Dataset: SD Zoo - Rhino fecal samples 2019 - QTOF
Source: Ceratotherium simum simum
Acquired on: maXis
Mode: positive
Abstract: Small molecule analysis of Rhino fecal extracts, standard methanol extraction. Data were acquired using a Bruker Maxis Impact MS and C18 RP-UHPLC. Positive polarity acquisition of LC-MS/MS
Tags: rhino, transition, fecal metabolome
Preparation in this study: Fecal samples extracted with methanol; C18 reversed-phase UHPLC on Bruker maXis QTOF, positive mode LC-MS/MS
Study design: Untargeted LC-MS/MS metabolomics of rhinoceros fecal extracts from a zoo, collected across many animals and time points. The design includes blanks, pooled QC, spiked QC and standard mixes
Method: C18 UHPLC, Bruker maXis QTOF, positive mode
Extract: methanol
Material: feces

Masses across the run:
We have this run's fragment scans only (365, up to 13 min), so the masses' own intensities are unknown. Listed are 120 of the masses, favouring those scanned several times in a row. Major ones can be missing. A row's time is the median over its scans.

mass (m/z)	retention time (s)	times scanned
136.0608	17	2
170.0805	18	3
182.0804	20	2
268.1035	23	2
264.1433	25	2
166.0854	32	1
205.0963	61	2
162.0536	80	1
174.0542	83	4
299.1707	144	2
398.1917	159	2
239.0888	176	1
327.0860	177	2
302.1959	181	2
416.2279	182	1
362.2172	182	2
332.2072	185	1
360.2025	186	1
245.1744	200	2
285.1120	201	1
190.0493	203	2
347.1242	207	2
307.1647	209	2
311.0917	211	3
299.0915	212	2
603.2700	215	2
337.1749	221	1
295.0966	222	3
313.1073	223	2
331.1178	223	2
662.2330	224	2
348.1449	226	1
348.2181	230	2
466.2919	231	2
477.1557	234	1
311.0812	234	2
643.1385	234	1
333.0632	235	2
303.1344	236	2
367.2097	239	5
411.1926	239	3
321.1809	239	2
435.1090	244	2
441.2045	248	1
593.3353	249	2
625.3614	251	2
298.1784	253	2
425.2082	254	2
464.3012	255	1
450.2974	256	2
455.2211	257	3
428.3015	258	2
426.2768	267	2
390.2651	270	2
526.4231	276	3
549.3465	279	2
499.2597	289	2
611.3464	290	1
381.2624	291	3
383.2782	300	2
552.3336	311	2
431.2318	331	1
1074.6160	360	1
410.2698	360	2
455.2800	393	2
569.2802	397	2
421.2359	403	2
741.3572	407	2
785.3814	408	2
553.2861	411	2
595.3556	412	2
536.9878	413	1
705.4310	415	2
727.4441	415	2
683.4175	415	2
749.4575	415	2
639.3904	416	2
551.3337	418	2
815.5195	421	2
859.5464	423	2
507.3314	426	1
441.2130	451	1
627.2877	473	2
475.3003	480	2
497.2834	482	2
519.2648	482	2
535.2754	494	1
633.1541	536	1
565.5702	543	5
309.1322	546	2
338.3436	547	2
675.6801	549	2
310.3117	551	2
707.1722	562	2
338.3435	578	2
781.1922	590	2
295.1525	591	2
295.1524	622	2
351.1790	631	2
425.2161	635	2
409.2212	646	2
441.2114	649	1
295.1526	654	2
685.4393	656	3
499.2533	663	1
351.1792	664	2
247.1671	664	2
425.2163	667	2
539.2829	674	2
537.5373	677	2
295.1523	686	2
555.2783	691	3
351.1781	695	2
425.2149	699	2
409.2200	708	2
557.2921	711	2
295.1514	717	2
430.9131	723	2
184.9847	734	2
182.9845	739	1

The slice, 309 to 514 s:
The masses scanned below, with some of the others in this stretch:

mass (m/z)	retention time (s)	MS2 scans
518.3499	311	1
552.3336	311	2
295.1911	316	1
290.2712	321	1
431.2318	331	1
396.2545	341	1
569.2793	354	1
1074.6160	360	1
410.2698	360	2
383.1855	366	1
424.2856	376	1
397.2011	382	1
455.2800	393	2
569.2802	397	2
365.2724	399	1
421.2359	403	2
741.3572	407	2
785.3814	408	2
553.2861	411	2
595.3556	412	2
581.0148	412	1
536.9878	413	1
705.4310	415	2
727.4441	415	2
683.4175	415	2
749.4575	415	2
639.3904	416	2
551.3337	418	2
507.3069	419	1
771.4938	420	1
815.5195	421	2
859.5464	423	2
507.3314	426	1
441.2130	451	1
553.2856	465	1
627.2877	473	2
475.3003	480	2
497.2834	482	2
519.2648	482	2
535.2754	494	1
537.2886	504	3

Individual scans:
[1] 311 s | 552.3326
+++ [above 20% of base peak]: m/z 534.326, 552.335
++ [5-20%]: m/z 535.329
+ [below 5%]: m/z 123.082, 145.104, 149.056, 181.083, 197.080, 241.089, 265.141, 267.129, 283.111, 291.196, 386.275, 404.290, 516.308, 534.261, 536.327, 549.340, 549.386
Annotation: Best ion formula, uncertain: C33H46NO6+. Confidence 0.82.
Peak assignments:
  552.335: C33H46NO6+ precursor
  534.326: C33H44NO5+ (loss of H2O)
  516.308: C33H42NO4+ (loss of 2 H2O)
  291.196: C18H27O3+
  283.111: C21H15O+
  265.141: C15H21O4+
  197.080: C10H13O4+
  123.082: C8H11O+

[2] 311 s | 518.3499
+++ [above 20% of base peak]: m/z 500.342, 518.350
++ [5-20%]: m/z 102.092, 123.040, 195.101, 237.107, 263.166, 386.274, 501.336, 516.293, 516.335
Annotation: Best ion formula, uncertain: C30H48NO6+. This scan alone may not settle the call.

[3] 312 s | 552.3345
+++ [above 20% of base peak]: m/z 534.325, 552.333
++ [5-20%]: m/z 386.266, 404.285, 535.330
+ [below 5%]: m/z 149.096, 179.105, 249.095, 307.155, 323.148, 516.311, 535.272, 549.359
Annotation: Best ion formula, uncertain: C33H46NO6+. Confidence 0.82.
Peak assignments:
  552.333: C33H46NO6+ precursor
  534.325: C33H44NO5+ (loss of H2O)
  516.311: C33H42NO4+ (loss of 2 H2O)
  386.266: C24H36NO3+ (loss of C9H10O3)
  323.148: C17H23O6+
  307.155: C17H23O5+
  179.105: C11H15O2+
  149.096: C10H13O+

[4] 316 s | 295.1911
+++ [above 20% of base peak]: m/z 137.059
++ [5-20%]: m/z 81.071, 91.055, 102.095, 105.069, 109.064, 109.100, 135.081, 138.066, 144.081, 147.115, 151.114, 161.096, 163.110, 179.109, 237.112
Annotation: Ion C17H27O4+, likely [M+H]+ of C17H26O4; structure open. Confidence 0.81.
Peak assignments:
  237.112: C13H17O4+ (loss of C4H10)
  163.110: C11H15O+ (loss of C6H12O3)
  161.096: C11H13O+ (loss of C6H14O3)
  147.115: C11H15+ (loss of C6H12O4)
  137.059: C8H9O2+ (loss of C9H18O2)
  135.081: C9H11O+ (loss of C8H16O3)
  109.100: C8H13+ (loss of C9H14O4)
  109.064: C7H9O+ (loss of C10H18O3)
  105.069: C8H9+ (loss of C9H18O4)
  91.055: C7H7+
  81.071: C6H9+

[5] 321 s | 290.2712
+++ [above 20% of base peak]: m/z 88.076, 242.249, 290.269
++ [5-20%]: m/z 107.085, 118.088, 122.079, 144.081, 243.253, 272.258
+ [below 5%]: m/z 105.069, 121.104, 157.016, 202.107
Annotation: Best ion formula, uncertain: C16H36NO3+. This scan alone may not settle the call. Confidence 0.74.
Peak assignments:
  290.269: C16H36NO3+ precursor
  272.258: C16H34NO2+ (loss of H2O)
  242.249: C15H32NO+ (loss of CH4O2)
  122.079: C4H12NO3+ (loss of C12H24)
  107.085: C8H11+
  105.069: C8H9+
  88.076: C4H10NO+
Structure candidates for C16H35NO3 [M+H]+, most likely first:
  N,N-bis(2-hydroxyethyl)dodecan-1-amine oxide, CCCCCCCCCCCC[N+]([O-])(CCO)CCO: 0.25
  other: 0.75

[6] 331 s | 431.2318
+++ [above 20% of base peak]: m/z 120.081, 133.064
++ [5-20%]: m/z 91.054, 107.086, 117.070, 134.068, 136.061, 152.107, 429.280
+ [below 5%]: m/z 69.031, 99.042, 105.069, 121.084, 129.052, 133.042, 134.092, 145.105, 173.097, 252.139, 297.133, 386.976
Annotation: Best ion formula, uncertain: C27H31N2O3+. Confidence 0.61.
Peak assignments:
  152.107: C9H14NO+
  133.064: C9H9O+
  120.081: C8H10N+
  117.070: C9H9+
  107.086: C8H11+
  91.054: C7H7+
Structure candidates for C27H30N2O3 [M+H]+, most likely first:
  Cc1cc(C)cc(C(=O)NC(Cc2ccccc2)C(=O)NC(CO)Cc2ccccc2)c1 (in silico): 0.11
  other: 0.89

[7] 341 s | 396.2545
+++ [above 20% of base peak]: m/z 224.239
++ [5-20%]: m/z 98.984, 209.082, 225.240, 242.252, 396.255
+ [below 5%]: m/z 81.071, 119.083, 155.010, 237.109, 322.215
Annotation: Best ion formula, uncertain: C18H39NO6P+. This scan alone may not settle the call. Confidence 0.70.
Peak assignments:
  224.239: C15H30N+ (loss of C3H9O6P)
  155.010: C3H8O5P+
  119.083: C9H11+
  98.984: H4O4P+
  81.071: C6H9+

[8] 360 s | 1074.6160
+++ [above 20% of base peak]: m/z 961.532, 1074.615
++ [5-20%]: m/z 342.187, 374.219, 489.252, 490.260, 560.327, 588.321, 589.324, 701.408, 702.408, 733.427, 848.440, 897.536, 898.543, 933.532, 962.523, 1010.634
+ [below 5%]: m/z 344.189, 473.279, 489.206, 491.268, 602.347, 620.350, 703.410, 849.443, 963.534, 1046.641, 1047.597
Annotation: [M+H]+ of C56H83N9O10S; a weak lead is CCC(C)C1N=C(O)C(CC(C)C)N=C(O)C(CC[S+](C)[O-])N=C(O)C(C(C)CC)N=C(O)C(C(C)C)N=C(O)C(Cc2ccccc2)N=C(O)C(Cc2ccccc2)N=C(O)C2CCCN2C(=O)C2CCCN2C1=O or something close to it. Confidence 0.52. Likely class: Carboxylic acids and derivatives.
Peak assignments:
  1047.597: C55H83N8O10S+ (loss of HCN)
Structure candidates for C56H83N9O10S [M+H]+, most likely first:
  CCC(C)C1N=C(O)C(CC(C)C)N=C(O)C(CC[S+](C)[O-])N=C(O)C(C(C)CC)N=C(O)C(C(C)C)N=C(O)C(Cc2ccccc2)N=C(O)C(Cc2ccccc2)N=C(O)C2CCCN2C(=O)C2CCCN2C1=O: 0.45
  Cyclolinopeptide C, CCC(C)C1NC(=O)C(CC[S+](C)[O-])NC(=O)C(C(C)CC)NC(=O)C(C(C)C)NC(=O)C(Cc2ccccc2)NC(=O)C(Cc2ccccc2)NC(=O)C2CCCN2C(=O)C2CCCN2C(=O)C(C(C)CC)NC1=O: 0.09
  other: 0.46

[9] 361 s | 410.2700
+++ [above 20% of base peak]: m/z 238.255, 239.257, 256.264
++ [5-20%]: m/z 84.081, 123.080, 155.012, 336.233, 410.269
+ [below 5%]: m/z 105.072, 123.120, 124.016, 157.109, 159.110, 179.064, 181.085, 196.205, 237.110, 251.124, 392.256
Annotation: The ion is C19H41NO6P+.

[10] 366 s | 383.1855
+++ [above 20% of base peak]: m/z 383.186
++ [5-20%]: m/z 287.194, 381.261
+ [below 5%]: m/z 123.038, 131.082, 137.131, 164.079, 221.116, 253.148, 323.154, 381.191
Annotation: Best ion formula, uncertain: C21H28NaO5+. This scan alone may not settle the call.

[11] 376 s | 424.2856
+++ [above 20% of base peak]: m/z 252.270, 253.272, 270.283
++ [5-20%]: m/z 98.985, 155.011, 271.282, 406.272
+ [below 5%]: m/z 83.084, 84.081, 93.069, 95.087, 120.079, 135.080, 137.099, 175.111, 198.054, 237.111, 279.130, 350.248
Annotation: Probably LPE O-15:1, C20H42NO6P, as [M+H]+. This scan alone may not settle the call. Confidence 0.80.
Peak assignments:
  406.272: C20H41NO5P+ (loss of H2O)
  350.248: C17H37NO4P+ (loss of C3H6O2)
  252.270: C17H34N+ (loss of C3H9O6P)
  98.985: H4O4P+

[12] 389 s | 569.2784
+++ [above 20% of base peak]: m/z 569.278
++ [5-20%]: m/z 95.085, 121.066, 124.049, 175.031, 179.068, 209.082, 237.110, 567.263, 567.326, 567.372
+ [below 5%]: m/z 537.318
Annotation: Best ion formula, uncertain: C33H37N4O5+. This scan alone may not settle the call.

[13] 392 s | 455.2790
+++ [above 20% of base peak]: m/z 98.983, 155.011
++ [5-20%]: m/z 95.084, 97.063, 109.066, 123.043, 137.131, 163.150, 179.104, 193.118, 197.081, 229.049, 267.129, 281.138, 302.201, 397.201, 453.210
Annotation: Ion C21H44O8P+, likely [M+H]+ of C21H43O8P; structure open. Confidence 0.92. Likely class: Glycerophospholipids.
Peak assignments:
  397.201: C17H34O8P+ (loss of C4H10)
  197.081: C10H13O4+
  179.104: C11H15O2+
  137.131: C10H17+
  123.043: C7H7O2+
  109.066: C7H9O+
  98.983: H4O4P+
  97.063: C6H9O+
  95.084: C7H11+

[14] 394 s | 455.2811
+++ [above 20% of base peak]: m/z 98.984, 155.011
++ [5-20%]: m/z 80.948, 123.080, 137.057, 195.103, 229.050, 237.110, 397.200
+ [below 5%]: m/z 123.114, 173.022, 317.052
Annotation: The ion is C21H44O8P+.

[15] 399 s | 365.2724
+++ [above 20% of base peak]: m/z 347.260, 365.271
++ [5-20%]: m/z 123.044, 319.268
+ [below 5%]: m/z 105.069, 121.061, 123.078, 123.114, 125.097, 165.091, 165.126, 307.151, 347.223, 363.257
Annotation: Best ion formula, uncertain: C22H37O4+. This scan alone may not settle the call. Confidence 0.78.
Peak assignments:
  365.271: C22H37O4+ precursor
  347.260: C22H35O3+ (loss of H2O)
  165.126: C11H17O+
  165.091: C10H13O2+
  125.097: C8H13O+
  123.044: C7H7O2+
  105.069: C8H9+

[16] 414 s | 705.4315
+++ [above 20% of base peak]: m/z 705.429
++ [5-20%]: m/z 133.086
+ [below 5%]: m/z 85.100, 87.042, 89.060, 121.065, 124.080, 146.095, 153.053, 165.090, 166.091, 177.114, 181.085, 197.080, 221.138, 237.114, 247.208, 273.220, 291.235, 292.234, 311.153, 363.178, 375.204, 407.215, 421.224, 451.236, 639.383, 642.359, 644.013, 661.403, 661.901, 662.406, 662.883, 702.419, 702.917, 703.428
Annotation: Best ion formula, uncertain: C32H65O16+. This scan alone may not settle the call. Confidence 0.76.
Peak assignments:
  705.429: C32H65O16+ precursor
  661.403: C30H61O15+ (loss of C2H4O)
  375.204: C18H31O8+
  363.178: C20H27O6+
  273.220: C19H29O+
  237.114: C13H17O4+
  221.138: C10H21O5+
  197.080: C10H13O4+
  181.085: C10H13O3+
  165.090: C10H13O2+
  153.053: C8H9O3+
  133.086: C6H13O3+
  121.065: C8H9O+
  89.060: C4H9O2+
  87.042: C4H7O2+
  85.100: C6H13+

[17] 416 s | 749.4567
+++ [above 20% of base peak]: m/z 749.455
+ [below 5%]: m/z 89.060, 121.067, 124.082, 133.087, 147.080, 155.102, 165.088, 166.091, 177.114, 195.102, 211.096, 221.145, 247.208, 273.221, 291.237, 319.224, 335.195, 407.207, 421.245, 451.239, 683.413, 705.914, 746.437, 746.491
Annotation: Best ion formula, uncertain: C34H69O17+. This scan alone may not settle the call.

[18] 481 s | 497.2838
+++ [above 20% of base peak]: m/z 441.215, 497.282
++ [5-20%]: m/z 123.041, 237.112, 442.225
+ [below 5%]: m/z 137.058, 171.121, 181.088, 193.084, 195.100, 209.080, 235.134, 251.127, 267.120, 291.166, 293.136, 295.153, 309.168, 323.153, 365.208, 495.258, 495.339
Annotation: Best ion formula, uncertain: C24H41N4O5S+. This scan alone may not settle the call. Confidence 0.65.
Peak assignments:
  497.282: C24H41N4O5S+ precursor
  441.215: C20H33N4O5S+ (loss of C4H8)
  323.153: C15H23N4O2S+ (loss of C9H18O3)
  293.136: C16H21O5+
  195.100: C11H15O3+
  181.088: C7H17O3S+
  171.121: C10H19S+
  123.041: C2H7N2O4+
Structure candidates for C24H40N4O5S [M+H]+, most likely first:
  Cc1c(C)c(S(=O)(=O)NC(N)=NCCCC(N)C(=O)OC(C)(C)C)c(C)c2c1OC(C)(C)CC2: 0.36
  other: 0.64

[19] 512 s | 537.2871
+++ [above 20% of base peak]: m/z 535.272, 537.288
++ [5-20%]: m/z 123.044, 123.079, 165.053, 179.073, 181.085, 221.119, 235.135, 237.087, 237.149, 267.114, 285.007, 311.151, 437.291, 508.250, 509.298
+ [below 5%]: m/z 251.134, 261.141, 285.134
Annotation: Best ion formula, uncertain: C33H37N4O3+. This scan alone may not settle the call. Confidence 0.68.
Peak assignments:
  537.288: C33H37N4O3+ precursor
  437.291: C31H37N2+ (loss of C2N2O3)
  285.134: C15H17N4O2+
  237.149: C14H21O3+
  181.085: C10H13O3+
  165.053: C9H9O3+
  123.079: C8H11O+
  123.044: C7H7O2+

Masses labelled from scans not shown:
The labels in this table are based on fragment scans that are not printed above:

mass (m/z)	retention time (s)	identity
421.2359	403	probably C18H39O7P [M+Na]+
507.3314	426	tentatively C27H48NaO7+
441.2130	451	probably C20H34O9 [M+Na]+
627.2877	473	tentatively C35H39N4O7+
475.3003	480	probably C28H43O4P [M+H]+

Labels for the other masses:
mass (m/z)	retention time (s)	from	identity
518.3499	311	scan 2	tentatively C30H48NO6+
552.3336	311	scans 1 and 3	tentatively C33H46NO6+
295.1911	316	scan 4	probably C17H26O4 [M+H]+
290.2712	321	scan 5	tentatively C16H36NO3+
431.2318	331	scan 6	tentatively C27H31N2O3+
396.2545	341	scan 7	tentatively C18H39NO6P+
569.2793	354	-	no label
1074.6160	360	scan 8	tentatively CCC(C)C1N=C(O)C(CC(C)C)N=C(O)C(CC[S+](C)[O-])N=C(O)C(C(C)CC)N=C(O)C(C(C)C)N=C(O)C(Cc2ccccc2)N=C(O)C(Cc2ccccc2)N=C(O)C2CCCN2C(=O)C2CCCN2C1=O or an isomer, C56H83N9O10S [M+H]+
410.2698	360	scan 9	probably C19H41NO6P+
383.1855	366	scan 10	tentatively C21H28NaO5+
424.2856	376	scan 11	likely LPE O-15:1, C20H42NO6P [M+H]+
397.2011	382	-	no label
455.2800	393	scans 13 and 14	probably C21H43O8P [M+H]+
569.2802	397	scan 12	tentatively C33H37N4O5+
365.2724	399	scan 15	tentatively C22H37O4+
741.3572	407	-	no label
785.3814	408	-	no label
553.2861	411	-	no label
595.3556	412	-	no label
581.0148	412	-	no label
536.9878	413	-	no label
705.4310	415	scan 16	tentatively C32H65O16+, in a PEG-type series, so probably a contaminant
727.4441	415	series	probably an ethoxylated polymer, in a series with steps of C2H4O
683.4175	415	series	probably an ethoxylated polymer, in a series with steps of C2H4O
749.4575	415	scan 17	tentatively C34H69O17+, in a PEG-type series, so probably a contaminant
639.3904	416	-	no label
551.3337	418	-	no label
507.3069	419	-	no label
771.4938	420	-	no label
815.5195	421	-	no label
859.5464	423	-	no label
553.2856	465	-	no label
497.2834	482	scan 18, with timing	tentatively C24H41N4O5S+, though it may just be [M+Na]+ of the molecule that gives 475.3003 (C28H43O4P)
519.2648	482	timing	probably [M+2Na-H]+ of the molecule that gives 475.3003 (C28H43O4P)
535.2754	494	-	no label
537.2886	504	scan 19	tentatively C33H37N4O3+

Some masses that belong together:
- At 480 s, 2 masses probably come from one molecule, C28H43O4P: 475.3003 [M+H]+ and 519.2648 [M+2Na-H]+.